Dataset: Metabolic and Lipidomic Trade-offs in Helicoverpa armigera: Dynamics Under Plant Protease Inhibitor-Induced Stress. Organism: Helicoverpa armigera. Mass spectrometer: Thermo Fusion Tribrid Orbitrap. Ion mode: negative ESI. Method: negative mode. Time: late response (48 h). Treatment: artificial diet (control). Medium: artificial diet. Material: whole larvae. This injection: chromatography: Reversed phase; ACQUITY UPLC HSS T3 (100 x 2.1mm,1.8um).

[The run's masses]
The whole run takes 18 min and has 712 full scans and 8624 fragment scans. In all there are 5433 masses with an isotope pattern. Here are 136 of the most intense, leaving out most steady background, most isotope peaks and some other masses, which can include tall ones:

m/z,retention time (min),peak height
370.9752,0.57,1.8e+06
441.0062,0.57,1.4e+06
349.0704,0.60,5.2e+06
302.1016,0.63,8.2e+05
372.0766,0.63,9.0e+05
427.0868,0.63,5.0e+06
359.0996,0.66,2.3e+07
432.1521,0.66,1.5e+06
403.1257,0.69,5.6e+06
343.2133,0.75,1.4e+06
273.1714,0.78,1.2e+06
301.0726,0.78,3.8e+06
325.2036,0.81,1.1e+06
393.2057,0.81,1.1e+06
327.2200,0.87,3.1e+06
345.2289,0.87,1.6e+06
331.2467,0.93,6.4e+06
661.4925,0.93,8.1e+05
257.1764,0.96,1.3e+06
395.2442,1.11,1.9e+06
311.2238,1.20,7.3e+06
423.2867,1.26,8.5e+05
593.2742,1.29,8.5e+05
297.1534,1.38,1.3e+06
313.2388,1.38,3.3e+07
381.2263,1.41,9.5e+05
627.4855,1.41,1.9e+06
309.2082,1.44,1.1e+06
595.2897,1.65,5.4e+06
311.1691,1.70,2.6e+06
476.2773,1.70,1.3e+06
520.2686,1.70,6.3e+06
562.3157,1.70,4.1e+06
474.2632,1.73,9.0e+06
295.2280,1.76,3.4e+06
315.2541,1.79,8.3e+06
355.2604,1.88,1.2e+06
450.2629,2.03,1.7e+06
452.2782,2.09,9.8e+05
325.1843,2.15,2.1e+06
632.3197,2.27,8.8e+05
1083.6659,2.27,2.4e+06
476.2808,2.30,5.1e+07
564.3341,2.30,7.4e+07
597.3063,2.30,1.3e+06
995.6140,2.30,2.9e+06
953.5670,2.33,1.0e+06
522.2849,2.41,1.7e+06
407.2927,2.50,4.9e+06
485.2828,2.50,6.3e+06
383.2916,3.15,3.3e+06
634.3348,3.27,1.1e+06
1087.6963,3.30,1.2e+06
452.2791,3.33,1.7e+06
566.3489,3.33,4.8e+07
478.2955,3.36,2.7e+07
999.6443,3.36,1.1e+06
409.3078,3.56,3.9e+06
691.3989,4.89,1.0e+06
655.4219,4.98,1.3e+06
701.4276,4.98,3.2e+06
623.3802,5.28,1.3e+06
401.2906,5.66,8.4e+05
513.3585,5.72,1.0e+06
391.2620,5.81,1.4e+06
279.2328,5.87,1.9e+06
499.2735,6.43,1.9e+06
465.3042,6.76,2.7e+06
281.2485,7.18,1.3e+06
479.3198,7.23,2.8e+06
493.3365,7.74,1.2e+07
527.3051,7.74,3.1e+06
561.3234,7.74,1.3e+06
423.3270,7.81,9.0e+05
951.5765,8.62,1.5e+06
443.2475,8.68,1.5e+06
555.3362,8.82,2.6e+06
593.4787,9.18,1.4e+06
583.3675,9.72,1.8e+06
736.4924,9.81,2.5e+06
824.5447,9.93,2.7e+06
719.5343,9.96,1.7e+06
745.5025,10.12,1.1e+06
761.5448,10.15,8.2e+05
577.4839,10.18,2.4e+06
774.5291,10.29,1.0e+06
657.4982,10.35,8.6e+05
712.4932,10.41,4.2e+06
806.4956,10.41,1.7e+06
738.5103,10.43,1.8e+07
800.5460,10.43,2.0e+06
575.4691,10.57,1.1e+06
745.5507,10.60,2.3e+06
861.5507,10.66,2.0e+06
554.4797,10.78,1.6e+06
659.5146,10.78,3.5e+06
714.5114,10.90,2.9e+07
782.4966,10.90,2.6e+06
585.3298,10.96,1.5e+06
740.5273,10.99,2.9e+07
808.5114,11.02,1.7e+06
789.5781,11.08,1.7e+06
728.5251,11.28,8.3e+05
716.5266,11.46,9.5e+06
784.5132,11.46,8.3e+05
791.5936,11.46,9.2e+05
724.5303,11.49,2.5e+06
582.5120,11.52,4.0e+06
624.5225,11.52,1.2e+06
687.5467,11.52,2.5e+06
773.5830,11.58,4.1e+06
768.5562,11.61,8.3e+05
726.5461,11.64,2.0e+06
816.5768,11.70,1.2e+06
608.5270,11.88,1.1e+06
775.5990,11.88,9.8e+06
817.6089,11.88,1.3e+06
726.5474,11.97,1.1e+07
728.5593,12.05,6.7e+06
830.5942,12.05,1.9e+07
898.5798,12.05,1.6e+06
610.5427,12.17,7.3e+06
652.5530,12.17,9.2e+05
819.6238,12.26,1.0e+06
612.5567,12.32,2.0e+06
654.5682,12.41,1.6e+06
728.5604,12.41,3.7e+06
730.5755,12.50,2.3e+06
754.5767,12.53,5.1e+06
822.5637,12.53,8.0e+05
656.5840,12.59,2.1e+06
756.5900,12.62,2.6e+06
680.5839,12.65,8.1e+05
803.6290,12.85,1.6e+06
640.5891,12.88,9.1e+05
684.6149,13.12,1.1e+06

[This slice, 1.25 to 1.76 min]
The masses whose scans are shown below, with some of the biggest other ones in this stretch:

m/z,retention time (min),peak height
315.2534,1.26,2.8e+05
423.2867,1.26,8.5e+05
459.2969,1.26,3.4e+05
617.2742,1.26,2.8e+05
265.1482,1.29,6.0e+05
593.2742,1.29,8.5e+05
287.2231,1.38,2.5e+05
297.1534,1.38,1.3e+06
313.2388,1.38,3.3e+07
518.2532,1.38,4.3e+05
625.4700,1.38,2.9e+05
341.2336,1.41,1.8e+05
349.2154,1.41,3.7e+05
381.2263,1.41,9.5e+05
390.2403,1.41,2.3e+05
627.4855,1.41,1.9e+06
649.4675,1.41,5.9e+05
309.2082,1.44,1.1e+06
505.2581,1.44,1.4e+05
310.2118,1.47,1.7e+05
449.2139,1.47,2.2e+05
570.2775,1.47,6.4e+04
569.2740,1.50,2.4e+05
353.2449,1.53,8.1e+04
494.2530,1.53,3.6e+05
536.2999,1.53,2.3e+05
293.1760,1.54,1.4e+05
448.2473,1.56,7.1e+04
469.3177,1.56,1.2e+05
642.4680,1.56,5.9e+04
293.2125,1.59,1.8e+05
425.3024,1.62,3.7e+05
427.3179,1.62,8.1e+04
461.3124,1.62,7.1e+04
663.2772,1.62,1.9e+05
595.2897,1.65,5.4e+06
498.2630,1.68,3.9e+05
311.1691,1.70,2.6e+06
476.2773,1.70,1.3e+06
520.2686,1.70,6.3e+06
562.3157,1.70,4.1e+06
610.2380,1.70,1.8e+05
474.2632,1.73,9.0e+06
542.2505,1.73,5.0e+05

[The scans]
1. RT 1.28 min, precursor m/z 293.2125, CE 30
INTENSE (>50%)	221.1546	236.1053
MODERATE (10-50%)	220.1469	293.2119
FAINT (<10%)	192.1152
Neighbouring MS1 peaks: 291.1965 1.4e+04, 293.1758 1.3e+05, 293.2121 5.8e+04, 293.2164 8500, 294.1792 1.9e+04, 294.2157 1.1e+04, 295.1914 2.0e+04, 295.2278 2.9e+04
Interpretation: Likely formula C18H30O3 ([M-H]-, ion C18H29O3-). Estimated probability 0.98.

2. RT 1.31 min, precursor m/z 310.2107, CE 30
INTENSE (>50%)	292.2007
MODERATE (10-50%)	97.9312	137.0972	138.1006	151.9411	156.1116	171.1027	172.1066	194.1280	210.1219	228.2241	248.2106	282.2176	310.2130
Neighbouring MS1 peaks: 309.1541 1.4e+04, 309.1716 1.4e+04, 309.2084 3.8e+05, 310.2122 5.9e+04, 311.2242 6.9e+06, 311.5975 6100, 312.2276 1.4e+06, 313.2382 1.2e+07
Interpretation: Losses from the precursor: H2O to 292.2007. Composition C18H29O4-; not identified further. The selected precursor is its M+1 isotope peak.

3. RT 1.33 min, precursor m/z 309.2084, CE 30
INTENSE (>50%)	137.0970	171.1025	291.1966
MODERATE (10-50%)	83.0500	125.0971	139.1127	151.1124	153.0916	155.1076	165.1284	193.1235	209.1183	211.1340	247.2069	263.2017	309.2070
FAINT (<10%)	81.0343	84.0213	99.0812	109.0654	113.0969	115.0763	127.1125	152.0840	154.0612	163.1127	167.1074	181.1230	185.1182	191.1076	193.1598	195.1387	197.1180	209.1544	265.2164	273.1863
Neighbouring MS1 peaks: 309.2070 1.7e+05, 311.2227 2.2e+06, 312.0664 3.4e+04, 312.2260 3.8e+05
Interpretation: Composition C18H29O4-; not identified further. Estimated probability 1.00.

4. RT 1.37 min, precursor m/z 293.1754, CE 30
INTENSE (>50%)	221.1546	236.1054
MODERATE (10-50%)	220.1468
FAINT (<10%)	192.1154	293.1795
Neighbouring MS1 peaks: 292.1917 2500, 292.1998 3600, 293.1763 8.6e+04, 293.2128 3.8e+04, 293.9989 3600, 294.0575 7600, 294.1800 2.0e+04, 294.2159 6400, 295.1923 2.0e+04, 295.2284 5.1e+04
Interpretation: Ranked ion formulas (unconfirmed): C17H25O4-, score 0.81. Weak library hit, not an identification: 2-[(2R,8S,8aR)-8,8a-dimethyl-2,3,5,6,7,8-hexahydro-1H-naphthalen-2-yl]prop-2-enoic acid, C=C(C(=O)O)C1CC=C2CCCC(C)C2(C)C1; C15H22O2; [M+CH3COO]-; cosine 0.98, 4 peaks.

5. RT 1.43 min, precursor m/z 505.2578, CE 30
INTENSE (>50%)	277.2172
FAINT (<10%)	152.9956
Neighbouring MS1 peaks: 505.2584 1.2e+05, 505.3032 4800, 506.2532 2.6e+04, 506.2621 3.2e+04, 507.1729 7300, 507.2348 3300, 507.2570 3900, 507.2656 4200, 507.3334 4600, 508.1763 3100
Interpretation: [M-H]- of LPG 18:3, C24H43O9P (rule-based lipid annotation).

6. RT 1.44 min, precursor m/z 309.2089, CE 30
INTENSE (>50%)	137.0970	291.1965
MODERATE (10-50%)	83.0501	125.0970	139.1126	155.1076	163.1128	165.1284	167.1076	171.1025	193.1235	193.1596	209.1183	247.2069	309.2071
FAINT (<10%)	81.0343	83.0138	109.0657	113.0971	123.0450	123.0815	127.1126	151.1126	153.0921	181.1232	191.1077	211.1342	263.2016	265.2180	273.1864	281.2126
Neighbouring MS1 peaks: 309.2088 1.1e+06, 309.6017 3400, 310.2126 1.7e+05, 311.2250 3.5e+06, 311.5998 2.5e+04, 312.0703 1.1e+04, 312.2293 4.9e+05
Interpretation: Composition C18H29O4-; not identified further. Estimated probability 1.00.

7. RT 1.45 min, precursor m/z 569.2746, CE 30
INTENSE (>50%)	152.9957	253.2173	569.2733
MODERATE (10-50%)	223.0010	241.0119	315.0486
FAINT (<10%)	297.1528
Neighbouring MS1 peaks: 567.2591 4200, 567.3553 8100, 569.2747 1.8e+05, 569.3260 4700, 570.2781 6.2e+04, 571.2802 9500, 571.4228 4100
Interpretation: LPI 16:1, C25H47O12P, [M-H]-; lysophosphatidylinositol by its class-specific fragments.

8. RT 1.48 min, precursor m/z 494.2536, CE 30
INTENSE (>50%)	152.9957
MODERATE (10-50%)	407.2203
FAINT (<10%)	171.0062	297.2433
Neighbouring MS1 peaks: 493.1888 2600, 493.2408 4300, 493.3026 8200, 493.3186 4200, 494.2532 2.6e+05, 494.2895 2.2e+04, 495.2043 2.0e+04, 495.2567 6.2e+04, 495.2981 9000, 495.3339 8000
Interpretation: Composition C22H41NO9P-; not identified further. Estimated probability 1.00. Likely class: Glycerophospholipids.

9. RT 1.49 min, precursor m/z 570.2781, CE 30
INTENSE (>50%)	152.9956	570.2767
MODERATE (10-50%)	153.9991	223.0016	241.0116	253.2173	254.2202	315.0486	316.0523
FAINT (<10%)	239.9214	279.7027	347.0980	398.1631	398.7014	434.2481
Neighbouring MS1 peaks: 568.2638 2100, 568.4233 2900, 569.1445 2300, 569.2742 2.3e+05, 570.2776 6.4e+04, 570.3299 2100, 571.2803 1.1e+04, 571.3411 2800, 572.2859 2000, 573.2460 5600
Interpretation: Composition C25H46O12P-; not identified further. Estimated probability 0.98. Likely class: Glycerophospholipids. The selected precursor is its M+1 isotope peak.

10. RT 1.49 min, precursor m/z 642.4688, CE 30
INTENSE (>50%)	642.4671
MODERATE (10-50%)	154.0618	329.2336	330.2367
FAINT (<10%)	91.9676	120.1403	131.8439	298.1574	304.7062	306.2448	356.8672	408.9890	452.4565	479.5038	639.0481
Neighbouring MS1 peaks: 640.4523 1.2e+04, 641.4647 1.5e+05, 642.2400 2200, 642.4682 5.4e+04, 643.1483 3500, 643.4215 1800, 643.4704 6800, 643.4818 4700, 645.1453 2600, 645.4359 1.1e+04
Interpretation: Tentative composition C36H65O9-. The selected precursor is its M+1 isotope peak.

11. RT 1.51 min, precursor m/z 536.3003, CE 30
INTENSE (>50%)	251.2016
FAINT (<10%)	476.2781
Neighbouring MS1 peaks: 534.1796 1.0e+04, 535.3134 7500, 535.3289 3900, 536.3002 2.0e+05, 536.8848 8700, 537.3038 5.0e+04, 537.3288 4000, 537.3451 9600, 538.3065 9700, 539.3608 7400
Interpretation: Composition C25H47NO9P-; not identified further. Estimated probability 0.98. Likely class: Glycerophospholipids.

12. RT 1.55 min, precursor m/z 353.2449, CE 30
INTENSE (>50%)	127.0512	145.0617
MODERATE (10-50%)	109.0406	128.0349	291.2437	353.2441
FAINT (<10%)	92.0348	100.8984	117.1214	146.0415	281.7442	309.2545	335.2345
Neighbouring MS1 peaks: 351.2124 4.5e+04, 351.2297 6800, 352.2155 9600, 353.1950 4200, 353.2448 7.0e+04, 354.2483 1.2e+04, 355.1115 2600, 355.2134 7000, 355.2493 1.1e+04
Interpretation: A weak lead: FA 14:1 amide of glutamine, C19H34N2O4, [M-H]-. Estimated probability 0.63.

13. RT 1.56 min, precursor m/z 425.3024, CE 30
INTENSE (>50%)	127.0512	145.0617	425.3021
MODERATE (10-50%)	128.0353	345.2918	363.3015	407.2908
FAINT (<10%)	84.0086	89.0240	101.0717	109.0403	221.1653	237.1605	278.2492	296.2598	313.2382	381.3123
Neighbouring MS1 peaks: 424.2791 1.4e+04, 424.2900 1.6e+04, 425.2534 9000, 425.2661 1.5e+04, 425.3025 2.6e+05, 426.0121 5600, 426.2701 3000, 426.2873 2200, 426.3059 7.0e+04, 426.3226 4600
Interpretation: Composition C23H41N2O5-; not identified further. Estimated probability 1.00. Likely class: Carboxylic acids and derivatives.

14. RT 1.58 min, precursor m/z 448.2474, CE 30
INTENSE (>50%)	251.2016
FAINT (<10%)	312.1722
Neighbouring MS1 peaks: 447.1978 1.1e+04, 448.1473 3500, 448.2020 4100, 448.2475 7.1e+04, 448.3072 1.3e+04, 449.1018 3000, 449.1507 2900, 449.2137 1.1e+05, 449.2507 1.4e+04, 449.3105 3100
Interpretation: Level 3: LPE 16:2 | C21H40NO7P | [M-H]-.

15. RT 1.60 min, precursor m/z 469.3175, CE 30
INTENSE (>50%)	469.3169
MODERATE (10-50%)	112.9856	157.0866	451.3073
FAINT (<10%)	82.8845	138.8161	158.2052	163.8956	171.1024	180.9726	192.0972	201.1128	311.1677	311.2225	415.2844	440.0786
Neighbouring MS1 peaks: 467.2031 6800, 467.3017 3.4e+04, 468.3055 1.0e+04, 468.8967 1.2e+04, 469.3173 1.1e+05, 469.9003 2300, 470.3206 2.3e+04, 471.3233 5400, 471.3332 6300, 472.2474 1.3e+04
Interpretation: Losses from the precursor: H2O to 451.3073, 3 H2O to 415.2844. Tentative composition C26H45O7-. This scan alone may not settle the call. Estimated probability 0.78.

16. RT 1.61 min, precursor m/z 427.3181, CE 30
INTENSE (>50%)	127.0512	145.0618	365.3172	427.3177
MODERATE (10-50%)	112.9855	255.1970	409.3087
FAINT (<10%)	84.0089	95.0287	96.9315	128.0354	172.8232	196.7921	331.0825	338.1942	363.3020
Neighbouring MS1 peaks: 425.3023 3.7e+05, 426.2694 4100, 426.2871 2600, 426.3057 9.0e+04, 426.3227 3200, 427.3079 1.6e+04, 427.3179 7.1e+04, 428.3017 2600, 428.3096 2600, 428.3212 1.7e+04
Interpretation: Likely formula C23H44N2O5 ([M-H]-, ion C23H43N2O5-). Estimated probability 0.98. Likely class: Carboxylic acids and derivatives.
Candidates for C23H44N2O5 [M-H]-, with the chance of each: CCCCCCC(O)CCCCCCCCCCC(=O)NC(CCC(N)=O)C(=O)O (in silico) 7%; CCCCCCCCC(O)CCCCCCCCC(=O)NC(CCC(N)=O)C(=O)O (in silico) 3%; something else 90%

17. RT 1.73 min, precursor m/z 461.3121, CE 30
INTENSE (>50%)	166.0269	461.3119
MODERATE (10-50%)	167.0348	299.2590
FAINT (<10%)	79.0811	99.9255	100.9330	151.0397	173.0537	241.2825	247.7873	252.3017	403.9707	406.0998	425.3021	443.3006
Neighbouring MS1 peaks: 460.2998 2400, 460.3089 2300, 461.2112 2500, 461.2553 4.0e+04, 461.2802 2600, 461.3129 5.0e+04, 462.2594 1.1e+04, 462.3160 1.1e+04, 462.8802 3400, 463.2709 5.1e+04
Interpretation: Losses from the precursor: C6H10O5 to 299.2590. Likely formula C24H46O8 ([M-H]-, ion C24H45O8-). Estimated probability 0.85. Likely class: Fatty Acyls.

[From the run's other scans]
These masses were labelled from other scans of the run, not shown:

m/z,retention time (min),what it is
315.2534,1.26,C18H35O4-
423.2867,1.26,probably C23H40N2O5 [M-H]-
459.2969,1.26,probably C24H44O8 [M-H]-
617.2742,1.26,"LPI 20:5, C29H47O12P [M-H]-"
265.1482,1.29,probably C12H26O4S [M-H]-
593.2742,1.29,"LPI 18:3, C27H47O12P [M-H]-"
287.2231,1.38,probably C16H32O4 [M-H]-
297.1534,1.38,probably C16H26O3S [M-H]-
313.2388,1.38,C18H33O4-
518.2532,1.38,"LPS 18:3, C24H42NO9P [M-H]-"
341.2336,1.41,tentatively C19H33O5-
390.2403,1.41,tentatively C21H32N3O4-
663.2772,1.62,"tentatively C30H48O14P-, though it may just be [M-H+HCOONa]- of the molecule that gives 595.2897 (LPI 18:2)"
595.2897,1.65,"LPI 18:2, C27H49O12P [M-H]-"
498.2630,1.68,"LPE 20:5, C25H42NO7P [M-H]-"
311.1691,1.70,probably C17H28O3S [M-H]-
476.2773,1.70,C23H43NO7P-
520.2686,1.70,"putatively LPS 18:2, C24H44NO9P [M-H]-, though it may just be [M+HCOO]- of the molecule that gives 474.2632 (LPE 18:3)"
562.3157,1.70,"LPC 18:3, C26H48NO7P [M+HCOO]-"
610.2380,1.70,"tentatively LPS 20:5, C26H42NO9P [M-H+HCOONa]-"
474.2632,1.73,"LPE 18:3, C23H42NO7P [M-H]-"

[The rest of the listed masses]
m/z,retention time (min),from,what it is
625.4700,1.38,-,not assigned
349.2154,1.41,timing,probably [M+Cl]- of the molecule that gives 313.2388 (C18H34O4)
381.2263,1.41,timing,probably [M-H+HCOONa]- of the molecule that gives 313.2388 (C18H34O4)
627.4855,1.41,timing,probably [2M-H]- of the molecule that gives 313.2388 (C18H34O4)
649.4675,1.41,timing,probably [2M+Na-2H]- of the molecule that gives 313.2388 (C18H34O4)
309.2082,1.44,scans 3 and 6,C18H29O4-
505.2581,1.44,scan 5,"LPG 18:3, C24H43O9P [M-H]-"
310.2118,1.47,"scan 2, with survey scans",probably an isotope peak of 309.2082
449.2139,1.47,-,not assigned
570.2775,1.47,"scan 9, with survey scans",probably an isotope peak of 569.2740
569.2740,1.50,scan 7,"LPI 16:1, C25H47O12P [M-H]-"
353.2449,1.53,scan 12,"tentatively FA 14:1 amide of glutamine, C19H34N2O4 [M-H]-"
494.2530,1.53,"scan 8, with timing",probably [M+HCOO]- of the molecule that gives 448.2473 (LPE 16:2)
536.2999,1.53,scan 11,C25H47NO9P-
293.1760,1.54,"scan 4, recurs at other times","not assigned (perhaps background, or a peak's tail)"
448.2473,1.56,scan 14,"LPE 16:2, C21H40NO7P [M-H]-"
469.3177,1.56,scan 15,tentatively C26H45O7-
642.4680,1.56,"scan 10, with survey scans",probably an isotope peak of 641.4645
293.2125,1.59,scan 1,probably C18H30O3 [M-H]-
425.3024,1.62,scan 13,C23H41N2O5-
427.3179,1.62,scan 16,probably C23H44N2O5 [M-H]-
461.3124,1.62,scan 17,probably C24H46O8 [M-H]-
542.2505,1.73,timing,probably [M-H+HCOONa]- of the molecule that gives 474.2632 (LPE 18:3)

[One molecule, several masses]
- At 1.38 min, 5 masses probably come from one molecule, C18H34O4: 313.2388 [M-H]-, 349.2154 [M+Cl]-, 381.2263 [M-H+HCOONa]-, 627.4855 [2M-H]- and 649.4675 [2M+Na-2H]-.
- At 1.56 min, 2 masses probably come from one molecule, LPE 16:2 (C21H40NO7P): 448.2473 [M-H]- and 494.2530 [M+HCOO]-.
- At 1.73 min, 2 masses probably come from one molecule, LPE 18:3 (C23H42NO7P): 474.2632 [M-H]- and 542.2505 [M-H+HCOONa]-.